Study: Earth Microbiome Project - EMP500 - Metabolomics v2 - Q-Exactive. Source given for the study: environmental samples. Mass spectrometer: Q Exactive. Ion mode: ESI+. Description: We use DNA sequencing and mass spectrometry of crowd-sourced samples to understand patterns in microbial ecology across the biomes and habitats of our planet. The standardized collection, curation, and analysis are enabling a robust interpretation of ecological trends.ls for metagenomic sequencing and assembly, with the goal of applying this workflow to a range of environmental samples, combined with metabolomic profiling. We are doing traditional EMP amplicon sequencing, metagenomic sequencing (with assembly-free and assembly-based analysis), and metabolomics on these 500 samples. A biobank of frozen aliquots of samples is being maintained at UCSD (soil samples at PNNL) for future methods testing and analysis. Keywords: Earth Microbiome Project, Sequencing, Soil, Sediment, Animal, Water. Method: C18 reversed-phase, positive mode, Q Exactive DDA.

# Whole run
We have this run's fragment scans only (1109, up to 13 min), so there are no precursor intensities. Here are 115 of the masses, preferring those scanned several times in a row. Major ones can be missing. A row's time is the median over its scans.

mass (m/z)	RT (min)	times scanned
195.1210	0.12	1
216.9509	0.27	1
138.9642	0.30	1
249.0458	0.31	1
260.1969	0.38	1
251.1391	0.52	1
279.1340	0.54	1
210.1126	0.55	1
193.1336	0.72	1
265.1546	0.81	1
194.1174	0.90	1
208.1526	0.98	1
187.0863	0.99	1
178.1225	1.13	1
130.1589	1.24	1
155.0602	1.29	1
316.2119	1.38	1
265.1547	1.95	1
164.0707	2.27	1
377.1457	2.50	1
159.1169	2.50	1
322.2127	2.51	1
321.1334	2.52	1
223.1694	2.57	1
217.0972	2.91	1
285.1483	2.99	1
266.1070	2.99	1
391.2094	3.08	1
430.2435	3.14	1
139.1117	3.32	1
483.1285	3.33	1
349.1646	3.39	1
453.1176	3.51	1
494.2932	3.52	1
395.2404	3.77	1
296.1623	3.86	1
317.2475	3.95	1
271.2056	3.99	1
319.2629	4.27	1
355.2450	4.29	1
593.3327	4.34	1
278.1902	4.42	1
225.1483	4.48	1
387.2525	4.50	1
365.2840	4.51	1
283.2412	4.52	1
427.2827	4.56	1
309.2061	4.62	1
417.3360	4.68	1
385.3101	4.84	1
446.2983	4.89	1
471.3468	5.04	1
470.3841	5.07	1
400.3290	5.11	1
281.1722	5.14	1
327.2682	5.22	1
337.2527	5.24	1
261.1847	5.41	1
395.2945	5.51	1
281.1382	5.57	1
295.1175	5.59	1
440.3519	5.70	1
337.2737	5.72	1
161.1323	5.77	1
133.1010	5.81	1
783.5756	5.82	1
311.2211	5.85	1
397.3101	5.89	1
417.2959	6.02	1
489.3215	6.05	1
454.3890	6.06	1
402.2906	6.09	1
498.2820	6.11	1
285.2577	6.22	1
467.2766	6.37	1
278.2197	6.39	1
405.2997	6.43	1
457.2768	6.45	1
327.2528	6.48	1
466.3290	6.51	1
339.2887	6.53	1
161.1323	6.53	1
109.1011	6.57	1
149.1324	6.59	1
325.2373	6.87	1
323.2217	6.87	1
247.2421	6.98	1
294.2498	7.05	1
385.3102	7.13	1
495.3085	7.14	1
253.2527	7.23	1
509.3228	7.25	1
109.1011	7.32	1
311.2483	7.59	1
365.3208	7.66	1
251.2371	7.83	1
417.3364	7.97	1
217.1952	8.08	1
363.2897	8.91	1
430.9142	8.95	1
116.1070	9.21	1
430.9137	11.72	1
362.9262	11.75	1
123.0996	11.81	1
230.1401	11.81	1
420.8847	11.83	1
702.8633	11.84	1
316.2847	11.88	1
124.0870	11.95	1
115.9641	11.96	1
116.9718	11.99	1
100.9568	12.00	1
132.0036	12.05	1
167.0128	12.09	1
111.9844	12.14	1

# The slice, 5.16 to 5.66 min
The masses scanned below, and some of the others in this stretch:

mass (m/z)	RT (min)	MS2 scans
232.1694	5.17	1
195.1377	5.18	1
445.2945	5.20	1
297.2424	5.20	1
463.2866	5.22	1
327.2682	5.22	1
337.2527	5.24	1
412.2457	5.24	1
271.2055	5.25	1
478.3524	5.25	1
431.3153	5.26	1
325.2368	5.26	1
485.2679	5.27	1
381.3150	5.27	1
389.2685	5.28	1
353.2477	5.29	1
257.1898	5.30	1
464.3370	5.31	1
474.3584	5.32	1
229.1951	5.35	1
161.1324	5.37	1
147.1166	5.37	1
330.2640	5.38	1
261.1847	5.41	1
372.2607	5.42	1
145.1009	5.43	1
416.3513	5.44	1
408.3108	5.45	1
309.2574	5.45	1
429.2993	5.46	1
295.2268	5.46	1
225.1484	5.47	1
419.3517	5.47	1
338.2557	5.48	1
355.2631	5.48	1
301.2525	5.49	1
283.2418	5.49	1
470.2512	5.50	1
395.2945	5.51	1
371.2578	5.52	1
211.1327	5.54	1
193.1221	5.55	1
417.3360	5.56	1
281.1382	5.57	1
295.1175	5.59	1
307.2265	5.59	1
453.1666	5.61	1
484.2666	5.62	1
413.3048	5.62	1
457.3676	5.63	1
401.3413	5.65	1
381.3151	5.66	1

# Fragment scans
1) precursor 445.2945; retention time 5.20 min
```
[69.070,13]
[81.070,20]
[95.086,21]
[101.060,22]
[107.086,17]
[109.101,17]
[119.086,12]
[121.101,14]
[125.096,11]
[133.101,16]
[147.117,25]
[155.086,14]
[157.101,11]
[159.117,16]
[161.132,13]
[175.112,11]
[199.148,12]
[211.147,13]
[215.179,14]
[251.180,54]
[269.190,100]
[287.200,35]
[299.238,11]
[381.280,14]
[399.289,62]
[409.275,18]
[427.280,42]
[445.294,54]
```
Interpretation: Composition C27H41O5+; not identified further.
Assigned peaks:
69.070 = C5H9+
81.070 = C6H9+
95.086 = C7H11+
101.060 = C5H9O2+
107.086 = C8H11+
109.101 = C8H13+
119.086 = C9H11+
125.096 = C8H13O+
133.101 = C10H13+
147.117 = C11H15+
155.086 = C12H11+
157.101 = C12H13+
159.117 = C12H15+
161.132 = C12H17+
175.112 = C12H15O+
199.148 = C15H19+
211.147 = C16H19+
215.179 = C16H23+
251.180 = C19H23+
269.190 = C19H25O+
287.200 = C19H27O2+
299.238 = C21H31O+
399.289 = C26H39O3+ (loss of CH2O2)
445.294 = C27H41O5+ (precursor)

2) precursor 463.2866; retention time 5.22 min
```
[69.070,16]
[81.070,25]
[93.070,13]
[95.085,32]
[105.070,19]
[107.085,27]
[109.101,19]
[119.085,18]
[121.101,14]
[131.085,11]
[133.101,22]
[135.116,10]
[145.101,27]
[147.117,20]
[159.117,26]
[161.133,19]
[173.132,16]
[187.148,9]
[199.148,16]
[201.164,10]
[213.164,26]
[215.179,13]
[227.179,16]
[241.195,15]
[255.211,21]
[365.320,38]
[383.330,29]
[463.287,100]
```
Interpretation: C27H43O4S+; most likely C27H46O6S as [M+H-2H2O]+. No structure assigned. Class: Steroids and steroid derivatives.
Assigned peaks:
69.070 = C5H9+
81.070 = C6H9+
93.070 = C7H9+
95.085 = C7H11+
105.070 = C8H9+
107.085 = C8H11+
109.101 = C8H13+
119.085 = C9H11+
131.085 = C10H11+
133.101 = C10H13+
135.116 = C10H15+
145.101 = C11H13+
147.117 = C11H15+
159.117 = C12H15+
161.133 = C12H17+
173.132 = C13H17+
187.148 = C14H19+
199.148 = C15H19+
201.164 = C15H21+
213.164 = C16H21+
215.179 = C16H23+
227.179 = C17H23+
241.195 = C18H25+
255.211 = C19H27+
365.320 = C27H41+ (loss of H2O4S)
383.330 = C27H43O+ (loss of SO3)
463.287 = C27H43O4S+ (precursor)

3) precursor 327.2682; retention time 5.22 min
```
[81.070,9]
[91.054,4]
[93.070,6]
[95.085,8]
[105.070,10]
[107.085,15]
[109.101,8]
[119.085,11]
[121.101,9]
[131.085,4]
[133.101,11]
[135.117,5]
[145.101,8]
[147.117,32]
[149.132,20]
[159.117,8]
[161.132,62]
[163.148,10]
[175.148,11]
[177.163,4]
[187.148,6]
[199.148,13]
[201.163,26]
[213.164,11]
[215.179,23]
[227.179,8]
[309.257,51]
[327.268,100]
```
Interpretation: Composition C23H35O+; not identified further. Class: Steroids and steroid derivatives.
Assigned peaks:
81.070 = C6H9+
91.054 = C7H7+
93.070 = C7H9+
95.085 = C7H11+
105.070 = C8H9+
107.085 = C8H11+
109.101 = C8H13+
119.085 = C9H11+
131.085 = C10H11+
133.101 = C10H13+
135.117 = C10H15+
145.101 = C11H13+
147.117 = C11H15+
149.132 = C11H17+
159.117 = C12H15+
161.132 = C12H17+
163.148 = C12H19+
175.148 = C13H19+
177.163 = C13H21+
187.148 = C14H19+
199.148 = C15H19+
201.163 = C15H21+
213.164 = C16H21+
215.179 = C16H23+
227.179 = C17H23+
309.257 = C23H33+ (loss of H2O)
327.268 = C23H35O+ (precursor)
Ranked candidates for C23H34O [M+H]+:
C=C1C=CCC23CCC4C(CCC5CC(O)CCC54C)C2CCC13, p=7%
C#CC(C)C1CCC2C3CC=C4CC(O)CCC4(C)C3CCC12C, p=6%
CC1CC(O)CC2CCC3=C4CCC5CCCCC5C4=CCC3C12, p=3%
none of these, p=84%

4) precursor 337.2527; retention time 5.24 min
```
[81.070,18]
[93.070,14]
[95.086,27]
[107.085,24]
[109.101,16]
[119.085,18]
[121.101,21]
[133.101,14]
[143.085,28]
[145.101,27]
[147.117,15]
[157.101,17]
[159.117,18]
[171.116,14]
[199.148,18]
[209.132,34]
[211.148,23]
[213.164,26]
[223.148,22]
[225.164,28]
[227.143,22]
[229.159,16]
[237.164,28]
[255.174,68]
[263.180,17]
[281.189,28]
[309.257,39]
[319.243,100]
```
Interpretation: Composition C24H33O+; not identified further.
Assigned peaks:
81.070 = C6H9+
93.070 = C7H9+
95.086 = C7H11+
107.085 = C8H11+
109.101 = C8H13+
119.085 = C9H11+
133.101 = C10H13+
143.085 = C11H11+
145.101 = C11H13+
147.117 = C11H15+
157.101 = C12H13+
159.117 = C12H15+
171.116 = C13H15+
199.148 = C15H19+
209.132 = C16H17+
211.148 = C16H19+
213.164 = C16H21+
223.148 = C17H19+
225.164 = C17H21+
227.143 = C16H19O+
229.159 = C16H21O+
237.164 = C18H21+
255.174 = C18H23O+ (loss of C6H10)
263.180 = C20H23+ (loss of C4H10O)
281.189 = C20H25O+ (loss of C4H8)
309.257 = C23H33+ (loss of CO)
319.243 = C24H31+ (loss of H2O)

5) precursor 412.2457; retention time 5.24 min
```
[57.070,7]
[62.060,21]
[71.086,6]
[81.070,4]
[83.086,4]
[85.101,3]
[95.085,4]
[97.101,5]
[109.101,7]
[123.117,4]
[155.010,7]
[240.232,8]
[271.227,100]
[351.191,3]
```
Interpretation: Fragments are those of a lysophosphatidylethanolamine. Mass fits LPE 13:0, C18H38NO7P, as [M+H]+.
Assigned peaks:
57.070 = C4H9+
62.060 = C2H8NO+
71.086 = C5H11+
81.070 = C6H9+
83.086 = C6H11+
97.101 = C7H13+
109.101 = C8H13+
123.117 = C9H15+
155.010 = C3H8O5P+
240.232 = C15H30NO+
271.227 = C16H31O3+

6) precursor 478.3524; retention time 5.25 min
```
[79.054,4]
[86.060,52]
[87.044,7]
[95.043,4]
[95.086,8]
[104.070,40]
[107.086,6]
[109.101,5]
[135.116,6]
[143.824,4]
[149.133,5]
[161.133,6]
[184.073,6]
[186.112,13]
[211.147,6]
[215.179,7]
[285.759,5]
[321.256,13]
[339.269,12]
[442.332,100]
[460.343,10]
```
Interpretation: C28H48NO5+; most likely C28H47NO5 as [M+H]+. No structure assigned. Class: Steroids and steroid derivatives.
Assigned peaks:
79.054 = C6H7+
86.060 = C4H8NO+
87.044 = C4H7O2+
95.086 = C7H11+
104.070 = C4H10NO2+
107.086 = C8H11+
109.101 = C8H13+
135.116 = C10H15+
149.133 = C11H17+
161.133 = C12H17+
186.112 = C9H16NO3+
215.179 = C16H23+
442.332 = C28H44NO3+ (loss of 2 H2O)
460.343 = C28H46NO4+ (loss of H2O)
Ranked candidates for C28H47NO5 [M+H]+:
CC(CCC(=O)NCCCC(=O)O)C1CCC2C3CCC4CC(O)CCC4(C)C3CC(O)C12C (in silico), p=12%
none of these, p=88%

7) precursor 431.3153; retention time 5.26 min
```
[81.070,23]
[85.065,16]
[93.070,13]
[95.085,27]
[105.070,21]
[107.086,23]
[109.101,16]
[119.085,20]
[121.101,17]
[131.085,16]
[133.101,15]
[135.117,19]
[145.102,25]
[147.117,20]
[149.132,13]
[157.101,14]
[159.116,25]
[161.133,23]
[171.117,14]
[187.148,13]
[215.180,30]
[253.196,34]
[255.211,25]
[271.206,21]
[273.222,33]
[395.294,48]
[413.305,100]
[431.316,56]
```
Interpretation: Level 3: related to the [M+H-H2O]+ ion of Deoxycholic acid, CC(CCC(=O)O)C1CCC2C3CCC4CC(O)CCC4(C)C3CC(O)C12C, with +C3H4O (+56.0262 Da). Ion formula C27H43O4+. The scaffold is a hypothesis.
Assigned peaks:
81.070 = C6H9+
85.065 = C5H9O+
93.070 = C7H9+
95.085 = C7H11+
105.070 = C8H9+
107.086 = C8H11+
109.101 = C8H13+
119.085 = C9H11+
131.085 = C10H11+
133.101 = C10H13+
135.117 = C10H15+
145.102 = C11H13+
147.117 = C11H15+
149.132 = C11H17+
157.101 = C12H13+
159.116 = C12H15+
161.133 = C12H17+
171.117 = C13H15+
187.148 = C14H19+
215.180 = C16H23+
271.206 = C19H27O+
395.294 = C27H39O2+ (loss of 2 H2O)
413.305 = C27H41O3+ (loss of H2O)
431.316 = C27H43O4+ (precursor)

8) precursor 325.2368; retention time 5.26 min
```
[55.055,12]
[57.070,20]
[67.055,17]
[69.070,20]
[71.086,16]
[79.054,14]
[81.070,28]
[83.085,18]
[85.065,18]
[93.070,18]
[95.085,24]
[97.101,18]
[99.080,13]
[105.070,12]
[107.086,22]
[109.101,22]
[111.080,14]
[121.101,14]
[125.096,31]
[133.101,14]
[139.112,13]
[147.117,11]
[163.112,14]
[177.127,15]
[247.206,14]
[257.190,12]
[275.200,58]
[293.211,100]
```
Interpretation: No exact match. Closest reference: FA 18:2;O3 ([M+H-H2O]+ 311.2217), shifted by +14.0157 (+CH2). Ion formula C19H33O4+. Reads as one more CH2 (methylated form or homolog). Treat the relationship as a lead only.
Assigned peaks:
55.055 = C4H7+
67.055 = C5H7+
69.070 = C5H9+
79.054 = C6H7+
81.070 = C6H9+
83.085 = C6H11+
93.070 = C7H9+
95.085 = C7H11+
97.101 = C7H13+
105.070 = C8H9+
107.086 = C8H11+
109.101 = C8H13+
111.080 = C7H11O+
125.096 = C8H13O+
133.101 = C10H13+
139.112 = C9H15O+
147.117 = C11H15+
163.112 = C11H15O+
177.127 = C12H17O+
257.190 = C18H25O+
275.200 = C18H27O2+
293.211 = C18H29O3+ (loss of CH4O)

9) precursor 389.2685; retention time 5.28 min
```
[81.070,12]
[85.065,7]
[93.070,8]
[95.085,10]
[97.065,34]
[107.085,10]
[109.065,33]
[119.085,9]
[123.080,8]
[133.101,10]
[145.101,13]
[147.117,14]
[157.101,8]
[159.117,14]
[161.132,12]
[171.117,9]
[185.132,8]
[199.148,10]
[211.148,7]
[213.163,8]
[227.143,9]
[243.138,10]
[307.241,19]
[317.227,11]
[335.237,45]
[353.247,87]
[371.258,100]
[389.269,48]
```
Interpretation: [M+H]+ of C24H36O4; a weak lead is 12beta-Hydroxy-3-oxochol-4-en-24-oic Acid, CC(CCC(=O)O)C1CCC2C3CCC4=CC(=O)CCC4(C)C3CC(O)C12C or something close to it. Class: Steroids and steroid derivatives. This scan alone may not settle the call.
Assigned peaks:
81.070 = C6H9+
85.065 = C5H9O+
93.070 = C7H9+
95.085 = C7H11+
97.065 = C6H9O+
107.085 = C8H11+
109.065 = C7H9O+
119.085 = C9H11+
123.080 = C8H11O+
133.101 = C10H13+
145.101 = C11H13+
147.117 = C11H15+
157.101 = C12H13+
159.117 = C12H15+
161.132 = C12H17+
171.117 = C13H15+
185.132 = C14H17+
199.148 = C15H19+
211.148 = C16H19+
213.163 = C16H21+
227.143 = C16H19O+
243.138 = C16H19O2+
307.241 = C23H31+
317.227 = C24H29+
335.237 = C24H31O+ (loss of 3 H2O)
353.247 = C24H33O2+ (loss of 2 H2O)
371.258 = C24H35O3+ (loss of H2O)
389.269 = C24H37O4+ (precursor)
Ranked candidates for C24H36O4 [M+H]+:
12beta-Hydroxy-3-oxochol-4-en-24-oic Acid, CC(CCC(=O)O)C1CCC2C3CCC4=CC(=O)CCC4(C)C3CC(O)C12C, p=31%
7alpha-hydroxy-3-oxochol-4-en-24-oate, CC(CCC(=O)O)C1CCC2C3C(O)CC4=CC(=O)CCC4(C)C3CCC12C, p=8%
CC(CCC(=O)O)C1CCC2C3CCC4=CC(=O)CCC4(C)C3(O)CCC12C, p=5%
6beta-Hydroxy-3-oxochol-4-en-24-oic Acid, CC(CCC(=O)O)C1CCC2C3CC(O)C4=CC(=O)CCC4(C)C3CCC12C, p=5%
none of these, p=51%

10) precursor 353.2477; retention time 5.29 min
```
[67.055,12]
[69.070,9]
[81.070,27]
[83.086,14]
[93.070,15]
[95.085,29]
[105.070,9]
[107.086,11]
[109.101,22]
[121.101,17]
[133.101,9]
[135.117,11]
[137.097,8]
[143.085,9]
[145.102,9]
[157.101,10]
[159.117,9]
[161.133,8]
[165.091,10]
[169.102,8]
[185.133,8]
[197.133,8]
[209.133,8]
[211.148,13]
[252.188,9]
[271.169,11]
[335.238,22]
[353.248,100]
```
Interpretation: Elutes with scan 9, and together they fit one molecule, C24H36O4, as [M+H]+ there and [M+H-2H2O]+ here. The ion is then C24H33O2+.
Assigned peaks:
67.055 = C5H7+
69.070 = C5H9+
81.070 = C6H9+
83.086 = C6H11+
93.070 = C7H9+
95.085 = C7H11+
105.070 = C8H9+
107.086 = C8H11+
109.101 = C8H13+
133.101 = C10H13+
135.117 = C10H15+
137.097 = C9H13O+
143.085 = C11H11+
145.102 = C11H13+
157.101 = C12H13+
159.117 = C12H15+
161.133 = C12H17+
165.091 = C10H13O2+
209.133 = C16H17+
211.148 = C16H19+
271.169 = C18H23O2+ (loss of C6H10)
335.238 = C24H31O+ (loss of H2O)
353.248 = C24H33O2+ (precursor)

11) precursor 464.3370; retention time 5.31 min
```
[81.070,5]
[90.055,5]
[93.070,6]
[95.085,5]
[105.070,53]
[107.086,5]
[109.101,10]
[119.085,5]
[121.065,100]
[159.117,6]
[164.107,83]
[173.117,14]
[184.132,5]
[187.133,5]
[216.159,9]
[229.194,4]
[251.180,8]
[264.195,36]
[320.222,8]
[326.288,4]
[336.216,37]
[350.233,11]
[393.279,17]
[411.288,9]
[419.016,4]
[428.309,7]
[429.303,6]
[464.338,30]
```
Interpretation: Composition C27H46NO5+; not identified further.
Assigned peaks:
81.070 = C6H9+
90.055 = C3H8NO2+
93.070 = C7H9+
95.085 = C7H11+
105.070 = C8H9+
107.086 = C8H11+
109.101 = C8H13+
119.085 = C9H11+
121.065 = C8H9O+
159.117 = C12H15+
164.107 = C10H14NO+
173.117 = C9H17O3+
184.132 = C10H18NO2+
187.133 = C10H19O3+
216.159 = C11H22NO3+
229.194 = C17H25+
251.180 = C19H23+
264.195 = C16H26NO2+
320.222 = C19H30NO3+
336.216 = C19H30NO4+
350.233 = C20H32NO4+
393.279 = C27H37O2+
411.288 = C27H39O3+ (loss of 2 H2O + NH3)
464.338 = C27H46NO5+ (precursor)

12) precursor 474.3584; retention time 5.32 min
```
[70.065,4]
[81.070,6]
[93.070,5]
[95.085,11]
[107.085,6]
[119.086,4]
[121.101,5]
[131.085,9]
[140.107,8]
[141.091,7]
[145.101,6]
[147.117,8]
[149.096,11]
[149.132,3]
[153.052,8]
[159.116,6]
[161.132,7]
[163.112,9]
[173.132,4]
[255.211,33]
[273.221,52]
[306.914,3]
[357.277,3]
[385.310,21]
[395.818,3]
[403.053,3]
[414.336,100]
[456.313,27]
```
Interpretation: Composition C29H48NO4+; not identified further. Class: Steroids and steroid derivatives.
Assigned peaks:
81.070 = C6H9+
93.070 = C7H9+
95.085 = C7H11+
107.085 = C8H11+
131.085 = C10H11+
140.107 = C8H14NO+
141.091 = C8H13O2+
145.101 = C11H13+
147.117 = C11H15+
149.096 = C10H13O+
159.116 = C12H15+
161.132 = C12H17+
163.112 = C11H15O+
173.132 = C13H17+
255.211 = C19H27+
273.221 = C19H29O+
385.310 = C26H41O2+ (loss of C3H7NO2)
414.336 = C27H44NO2+ (loss of C2H4O2)

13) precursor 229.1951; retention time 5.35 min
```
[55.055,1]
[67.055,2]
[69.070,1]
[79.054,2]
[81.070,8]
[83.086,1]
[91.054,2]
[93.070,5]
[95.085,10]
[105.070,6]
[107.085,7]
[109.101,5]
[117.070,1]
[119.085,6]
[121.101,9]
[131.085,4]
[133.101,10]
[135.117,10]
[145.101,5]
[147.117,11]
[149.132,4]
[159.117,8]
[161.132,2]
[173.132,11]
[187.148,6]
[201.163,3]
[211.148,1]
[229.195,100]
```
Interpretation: Composition C17H25+; not identified further.
Assigned peaks:
55.055 = C4H7+
67.055 = C5H7+
69.070 = C5H9+
79.054 = C6H7+
81.070 = C6H9+
83.086 = C6H11+
91.054 = C7H7+
93.070 = C7H9+
95.085 = C7H11+
105.070 = C8H9+
107.085 = C8H11+
109.101 = C8H13+
117.070 = C9H9+
119.085 = C9H11+
131.085 = C10H11+ (loss of C7H14)
133.101 = C10H13+ (loss of C7H12)
135.117 = C10H15+ (loss of C7H10)
145.101 = C11H13+ (loss of C6H12)
147.117 = C11H15+ (loss of C6H10)
149.132 = C11H17+ (loss of C6H8)
159.117 = C12H15+ (loss of C5H10)
161.132 = C12H17+ (loss of C5H8)
173.132 = C13H17+ (loss of C4H8)
187.148 = C14H19+ (loss of C3H6)
201.163 = C15H21+ (loss of C2H4)
229.195 = C17H25+ (precursor)

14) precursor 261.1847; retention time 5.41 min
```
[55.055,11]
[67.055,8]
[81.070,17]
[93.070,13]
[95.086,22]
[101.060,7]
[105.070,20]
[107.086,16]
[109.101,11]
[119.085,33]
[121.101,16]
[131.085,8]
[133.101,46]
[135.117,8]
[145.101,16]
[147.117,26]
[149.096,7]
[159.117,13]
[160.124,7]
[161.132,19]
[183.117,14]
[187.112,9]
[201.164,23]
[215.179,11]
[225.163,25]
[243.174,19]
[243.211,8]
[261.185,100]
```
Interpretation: Composition C17H25O2+; not identified further.
Assigned peaks:
55.055 = C4H7+
67.055 = C5H7+
81.070 = C6H9+
93.070 = C7H9+
95.086 = C7H11+
101.060 = C5H9O2+
105.070 = C8H9+
107.086 = C8H11+
109.101 = C8H13+
119.085 = C9H11+
131.085 = C10H11+
133.101 = C10H13+
135.117 = C10H15+
145.101 = C11H13+
147.117 = C11H15+
149.096 = C10H13O+
159.117 = C12H15+
160.124 = C12H16+•
161.132 = C12H17+
183.117 = C14H15+
187.112 = C13H15O+ (loss of C4H10O)
201.164 = C15H21+ (loss of C2H4O2)
215.179 = C16H23+ (loss of CH2O2)
225.163 = C17H21+ (loss of 2 H2O)
243.174 = C17H23O+ (loss of H2O)
261.185 = C17H25O2+ (precursor)

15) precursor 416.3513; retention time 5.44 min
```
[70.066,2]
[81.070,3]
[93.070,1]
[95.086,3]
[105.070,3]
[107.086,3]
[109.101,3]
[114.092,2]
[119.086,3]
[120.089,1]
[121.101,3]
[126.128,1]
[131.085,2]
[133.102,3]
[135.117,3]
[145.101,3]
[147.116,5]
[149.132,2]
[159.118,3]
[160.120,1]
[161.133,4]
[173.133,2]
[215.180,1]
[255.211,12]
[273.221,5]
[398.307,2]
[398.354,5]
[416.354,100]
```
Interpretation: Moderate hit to Tomatidine, CC1CCC2(NC1)OC1CC3C4CCC5CC(O)CCC5(C)C4CCC3(C)C1C2C; C27H45NO2 as [M+H]+. The formula is firmer than the structure. Class: Lipids and lipid-like molecules / Steroids and steroid derivatives.
Assigned peaks:
70.066 = C4H8N+
81.070 = C6H9+
93.070 = C7H9+
95.086 = C7H11+
105.070 = C8H9+
107.086 = C8H11+
109.101 = C8H13+
114.092 = C6H12NO+
119.086 = C9H11+
126.128 = C8H16N+
131.085 = C10H11+
133.102 = C10H13+
135.117 = C10H15+
145.101 = C11H13+
147.116 = C11H15+
149.132 = C11H17+
159.118 = C12H15+
161.133 = C12H17+
173.133 = C13H17+
215.180 = C16H23+
255.211 = C19H27+
273.221 = C19H29O+
416.354 = C27H46NO2+ (precursor)

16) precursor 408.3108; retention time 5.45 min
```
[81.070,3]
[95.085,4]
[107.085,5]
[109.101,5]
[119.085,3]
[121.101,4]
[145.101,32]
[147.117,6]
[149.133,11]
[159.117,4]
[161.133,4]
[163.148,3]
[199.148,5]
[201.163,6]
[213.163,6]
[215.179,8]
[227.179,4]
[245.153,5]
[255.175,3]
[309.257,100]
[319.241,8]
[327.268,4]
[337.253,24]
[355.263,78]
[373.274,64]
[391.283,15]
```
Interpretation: Tentative: 12-Ketolithocholic acid (C24H38O4, [M+NH4]+), CC(CCC(=O)O)C1CCC2C3CCC4CC(O)CCC4(C)C3CC(=O)C12C, or a close isomer. Class: Lipids and lipid-like molecules > Steroids and steroid derivatives.
Assigned peaks:
81.070 = C6H9+
95.085 = C7H11+
107.085 = C8H11+
109.101 = C8H13+
119.085 = C9H11+
145.101 = C11H13+
147.117 = C11H15+
149.133 = C11H17+
159.117 = C12H15+
161.133 = C12H17+
163.148 = C12H19+
199.148 = C15H19+
201.163 = C15H21+
213.163 = C16H21+
215.179 = C16H23+
309.257 = C23H33+
337.253 = C24H33O+
355.263 = C24H35O2+ (loss of 2 H2O + NH3)
373.274 = C24H37O3+ (loss of H2O + NH3)
391.283 = C24H39O4+ (loss of NH3)

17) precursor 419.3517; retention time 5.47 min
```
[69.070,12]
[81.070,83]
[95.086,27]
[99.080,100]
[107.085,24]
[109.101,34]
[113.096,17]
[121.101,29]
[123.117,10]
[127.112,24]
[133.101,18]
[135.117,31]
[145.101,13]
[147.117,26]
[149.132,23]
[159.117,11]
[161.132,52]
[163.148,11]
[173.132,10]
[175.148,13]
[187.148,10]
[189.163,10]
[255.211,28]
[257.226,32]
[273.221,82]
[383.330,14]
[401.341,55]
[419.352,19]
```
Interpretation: Composition C27H47O3+; not identified further. Class: Steroids and steroid derivatives.
Assigned peaks:
69.070 = C5H9+
81.070 = C6H9+
95.086 = C7H11+
99.080 = C6H11O+
107.085 = C8H11+
109.101 = C8H13+
113.096 = C7H13O+
123.117 = C9H15+
127.112 = C8H15O+
133.101 = C10H13+
135.117 = C10H15+
145.101 = C11H13+
147.117 = C11H15+
149.132 = C11H17+
159.117 = C12H15+
161.132 = C12H17+
163.148 = C12H19+
173.132 = C13H17+
175.148 = C13H19+
187.148 = C14H19+
189.163 = C14H21+
257.226 = C19H29+
273.221 = C19H29O+
383.330 = C27H43O+ (loss of 2 H2O)
401.341 = C27H45O2+ (loss of H2O)
419.352 = C27H47O3+ (precursor)

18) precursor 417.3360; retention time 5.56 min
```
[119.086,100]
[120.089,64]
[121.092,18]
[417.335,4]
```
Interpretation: C27H45O3+; most likely C27H44O3 as [M+H]+. No structure assigned. Class: Steroids and steroid derivatives.
Assigned peaks:
119.086 = C9H11+
417.335 = C27H45O3+ (precursor)

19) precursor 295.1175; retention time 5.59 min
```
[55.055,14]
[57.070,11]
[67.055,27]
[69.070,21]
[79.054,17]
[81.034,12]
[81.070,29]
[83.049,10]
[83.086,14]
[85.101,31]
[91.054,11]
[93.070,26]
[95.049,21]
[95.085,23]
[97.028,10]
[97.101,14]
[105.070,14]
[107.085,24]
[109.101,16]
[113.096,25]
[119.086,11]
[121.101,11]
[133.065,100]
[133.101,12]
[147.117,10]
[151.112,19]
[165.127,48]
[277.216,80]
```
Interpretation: Composition C15H19O6+; not identified further.
Assigned peaks:
55.055 = C4H7+
57.070 = C4H9+
67.055 = C5H7+
69.070 = C5H9+
79.054 = C6H7+
81.034 = C5H5O+
81.070 = C6H9+
83.049 = C5H7O+
83.086 = C6H11+
85.101 = C6H13+
91.054 = C7H7+
93.070 = C7H9+
95.049 = C6H7O+
95.085 = C7H11+
97.028 = C5H5O2+
97.101 = C7H13+
105.070 = C8H9+
107.085 = C8H11+
109.101 = C8H13+
113.096 = C7H13O+
119.086 = C9H11+
133.065 = C9H9O+
133.101 = C10H13+
147.117 = C11H15+
151.112 = C10H15O+
165.127 = C11H17O+

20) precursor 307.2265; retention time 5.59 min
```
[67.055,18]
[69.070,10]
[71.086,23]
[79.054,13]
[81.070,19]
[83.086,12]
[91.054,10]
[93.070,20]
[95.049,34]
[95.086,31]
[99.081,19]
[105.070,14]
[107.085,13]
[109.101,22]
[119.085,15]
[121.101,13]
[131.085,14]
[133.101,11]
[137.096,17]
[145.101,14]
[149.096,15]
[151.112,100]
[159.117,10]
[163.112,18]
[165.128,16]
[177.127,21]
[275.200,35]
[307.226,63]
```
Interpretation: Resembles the [M+H-H2O]+ spectrum of FA 18:3;O2 (m/z 293.2111); the precursor differs by +CH2. Ion formula C19H31O3+. Most simply one more CH2 (methylated form or homolog), position undetermined. The link is tentative.
Assigned peaks:
67.055 = C5H7+
69.070 = C5H9+
71.086 = C5H11+
79.054 = C6H7+
81.070 = C6H9+
83.086 = C6H11+
91.054 = C7H7+
93.070 = C7H9+
95.049 = C6H7O+
95.086 = C7H11+
99.081 = C6H11O+
105.070 = C8H9+
107.085 = C8H11+
109.101 = C8H13+
119.085 = C9H11+
131.085 = C10H11+
133.101 = C10H13+
137.096 = C9H13O+
145.101 = C11H13+
149.096 = C10H13O+
151.112 = C10H15O+
159.117 = C12H15+
163.112 = C11H15O+
165.128 = C11H17O+
177.127 = C12H17O+
275.200 = C18H27O2+ (loss of CH4O)
307.226 = C19H31O3+ (precursor)

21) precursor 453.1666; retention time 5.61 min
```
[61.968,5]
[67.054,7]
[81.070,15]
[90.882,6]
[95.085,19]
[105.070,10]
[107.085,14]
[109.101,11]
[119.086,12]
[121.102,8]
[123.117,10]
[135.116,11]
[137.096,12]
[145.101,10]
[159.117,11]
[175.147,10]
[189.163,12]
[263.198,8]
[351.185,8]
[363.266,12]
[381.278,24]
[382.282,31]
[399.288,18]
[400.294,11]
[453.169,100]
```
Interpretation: Small ions: 159.117 C12H15+, 145.101 C11H13+, 137.096 C9H13O+, 123.117 C9H15+, 119.086 C9H11+, 109.101 C8H13+, 107.085 C8H11+, 105.070 C8H9+, 95.085 C7H11+, 81.070 C6H9+, 67.054 C5H7+.

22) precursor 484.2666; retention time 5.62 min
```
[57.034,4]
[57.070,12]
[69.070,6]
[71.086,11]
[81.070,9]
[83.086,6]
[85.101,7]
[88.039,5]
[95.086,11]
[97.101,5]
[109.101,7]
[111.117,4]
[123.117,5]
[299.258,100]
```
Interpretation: Composition C21H43NO9P+; not identified further. Class: Glycerophospholipids.
Assigned peaks:
57.034 = C3H5O+
57.070 = C4H9+
69.070 = C5H9+
71.086 = C5H11+
81.070 = C6H9+
83.086 = C6H11+
85.101 = C6H13+
88.039 = C3H6NO2+
95.086 = C7H11+
97.101 = C7H13+
109.101 = C8H13+
123.117 = C9H15+
299.258 = C18H35O3+

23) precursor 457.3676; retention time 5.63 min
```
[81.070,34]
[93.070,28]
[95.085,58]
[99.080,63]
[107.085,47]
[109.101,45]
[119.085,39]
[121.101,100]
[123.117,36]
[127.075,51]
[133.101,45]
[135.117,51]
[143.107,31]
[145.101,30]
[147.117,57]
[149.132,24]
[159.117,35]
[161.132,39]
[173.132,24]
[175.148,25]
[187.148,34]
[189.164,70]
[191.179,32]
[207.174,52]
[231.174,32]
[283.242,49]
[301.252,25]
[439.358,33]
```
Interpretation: C30H48O3, [M+H]+: Ursolic acid or an isomer (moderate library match). C12(C)CCC(O)C(C)(C)C1CCC1(C)C2CC=C2C3C(C)C(C)CCC3(C(=O)O)CCC21C. Belongs to Lipids and lipid-like molecules / Prenol lipids.
Assigned peaks:
81.070 = C6H9+
93.070 = C7H9+
95.085 = C7H11+
107.085 = C8H11+
109.101 = C8H13+
119.085 = C9H11+
123.117 = C9H15+
133.101 = C10H13+
135.117 = C10H15+
145.101 = C11H13+
147.117 = C11H15+
149.132 = C11H17+
159.117 = C12H15+
161.132 = C12H17+
173.132 = C13H17+
175.148 = C13H19+
187.148 = C14H19+
189.164 = C14H21+
191.179 = C14H23+

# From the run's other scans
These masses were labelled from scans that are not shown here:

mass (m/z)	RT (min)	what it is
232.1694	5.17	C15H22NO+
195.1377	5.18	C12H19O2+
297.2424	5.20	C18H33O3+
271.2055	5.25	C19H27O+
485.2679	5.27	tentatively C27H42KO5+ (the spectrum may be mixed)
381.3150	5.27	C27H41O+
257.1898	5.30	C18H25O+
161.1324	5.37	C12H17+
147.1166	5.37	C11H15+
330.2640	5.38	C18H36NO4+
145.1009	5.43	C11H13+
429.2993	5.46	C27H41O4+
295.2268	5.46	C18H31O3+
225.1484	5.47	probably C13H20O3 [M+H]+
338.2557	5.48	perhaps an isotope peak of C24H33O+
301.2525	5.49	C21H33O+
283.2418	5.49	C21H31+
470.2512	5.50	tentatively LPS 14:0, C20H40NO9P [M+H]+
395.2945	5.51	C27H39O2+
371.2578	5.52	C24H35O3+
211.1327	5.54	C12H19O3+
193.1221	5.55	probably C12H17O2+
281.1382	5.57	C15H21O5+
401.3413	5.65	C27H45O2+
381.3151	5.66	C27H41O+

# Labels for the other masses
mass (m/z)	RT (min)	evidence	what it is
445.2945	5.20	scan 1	C27H41O5+
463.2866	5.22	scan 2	probably C27H46O6S [M+H-2H2O]+
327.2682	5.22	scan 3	C23H35O+
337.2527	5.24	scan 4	C24H33O+
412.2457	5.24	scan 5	LPE 13:0, C18H38NO7P [M+H]+
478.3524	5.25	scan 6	probably C28H47NO5 [M+H]+
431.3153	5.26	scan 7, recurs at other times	C27H43O4+ (perhaps background, or a peak's tail)
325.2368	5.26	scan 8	C19H33O4+
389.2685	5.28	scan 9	tentatively 12beta-Hydroxy-3-oxochol-4-en-24-oic Acid or an isomer, C24H36O4 [M+H]+
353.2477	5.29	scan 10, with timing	probably [M+H-2H2O]+ of the molecule that gives 389.2685 (tentatively 12beta-Hydroxy-3-oxochol-4-en-24-oic Acid or an isomer)
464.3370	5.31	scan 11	C27H46NO5+
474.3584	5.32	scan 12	C29H48NO4+
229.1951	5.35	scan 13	C17H25+
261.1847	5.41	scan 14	C17H25O2+
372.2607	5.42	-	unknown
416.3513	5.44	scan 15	tentatively Tomatidine or an isomer, C27H45NO2 [M+H]+
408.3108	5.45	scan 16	tentatively 12-Ketolithocholic acid or an isomer, C24H38O4 [M+NH4]+
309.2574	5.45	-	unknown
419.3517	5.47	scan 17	C27H47O3+
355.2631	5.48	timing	probably [M+H-2H2O]+ of the molecule that gives 408.3108 (tentatively 12-Ketolithocholic acid or an isomer)
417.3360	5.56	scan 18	probably C27H44O3 [M+H]+
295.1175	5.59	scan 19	C15H19O6+
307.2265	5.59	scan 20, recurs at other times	C19H31O3+ (perhaps background, or a peak's tail)
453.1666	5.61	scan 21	unknown
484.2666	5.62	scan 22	C21H43NO9P+
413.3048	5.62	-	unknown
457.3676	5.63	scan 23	tentatively Ursolic acid or an isomer, C30H48O3 [M+H]+

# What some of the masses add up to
- At 5.28 min, 2 masses probably come from one molecule, tentatively 12beta-Hydroxy-3-oxochol-4-en-24-oic Acid or an isomer (C24H36O4): 389.2685 [M+H]+ and 353.2477 [M+H-2H2O]+.
- At 5.45 min, 2 masses probably come from one molecule, tentatively 12-Ketolithocholic acid or an isomer (C24H38O4): 408.3108 [M+NH4]+ and 355.2631 [M+H-2H2O]+.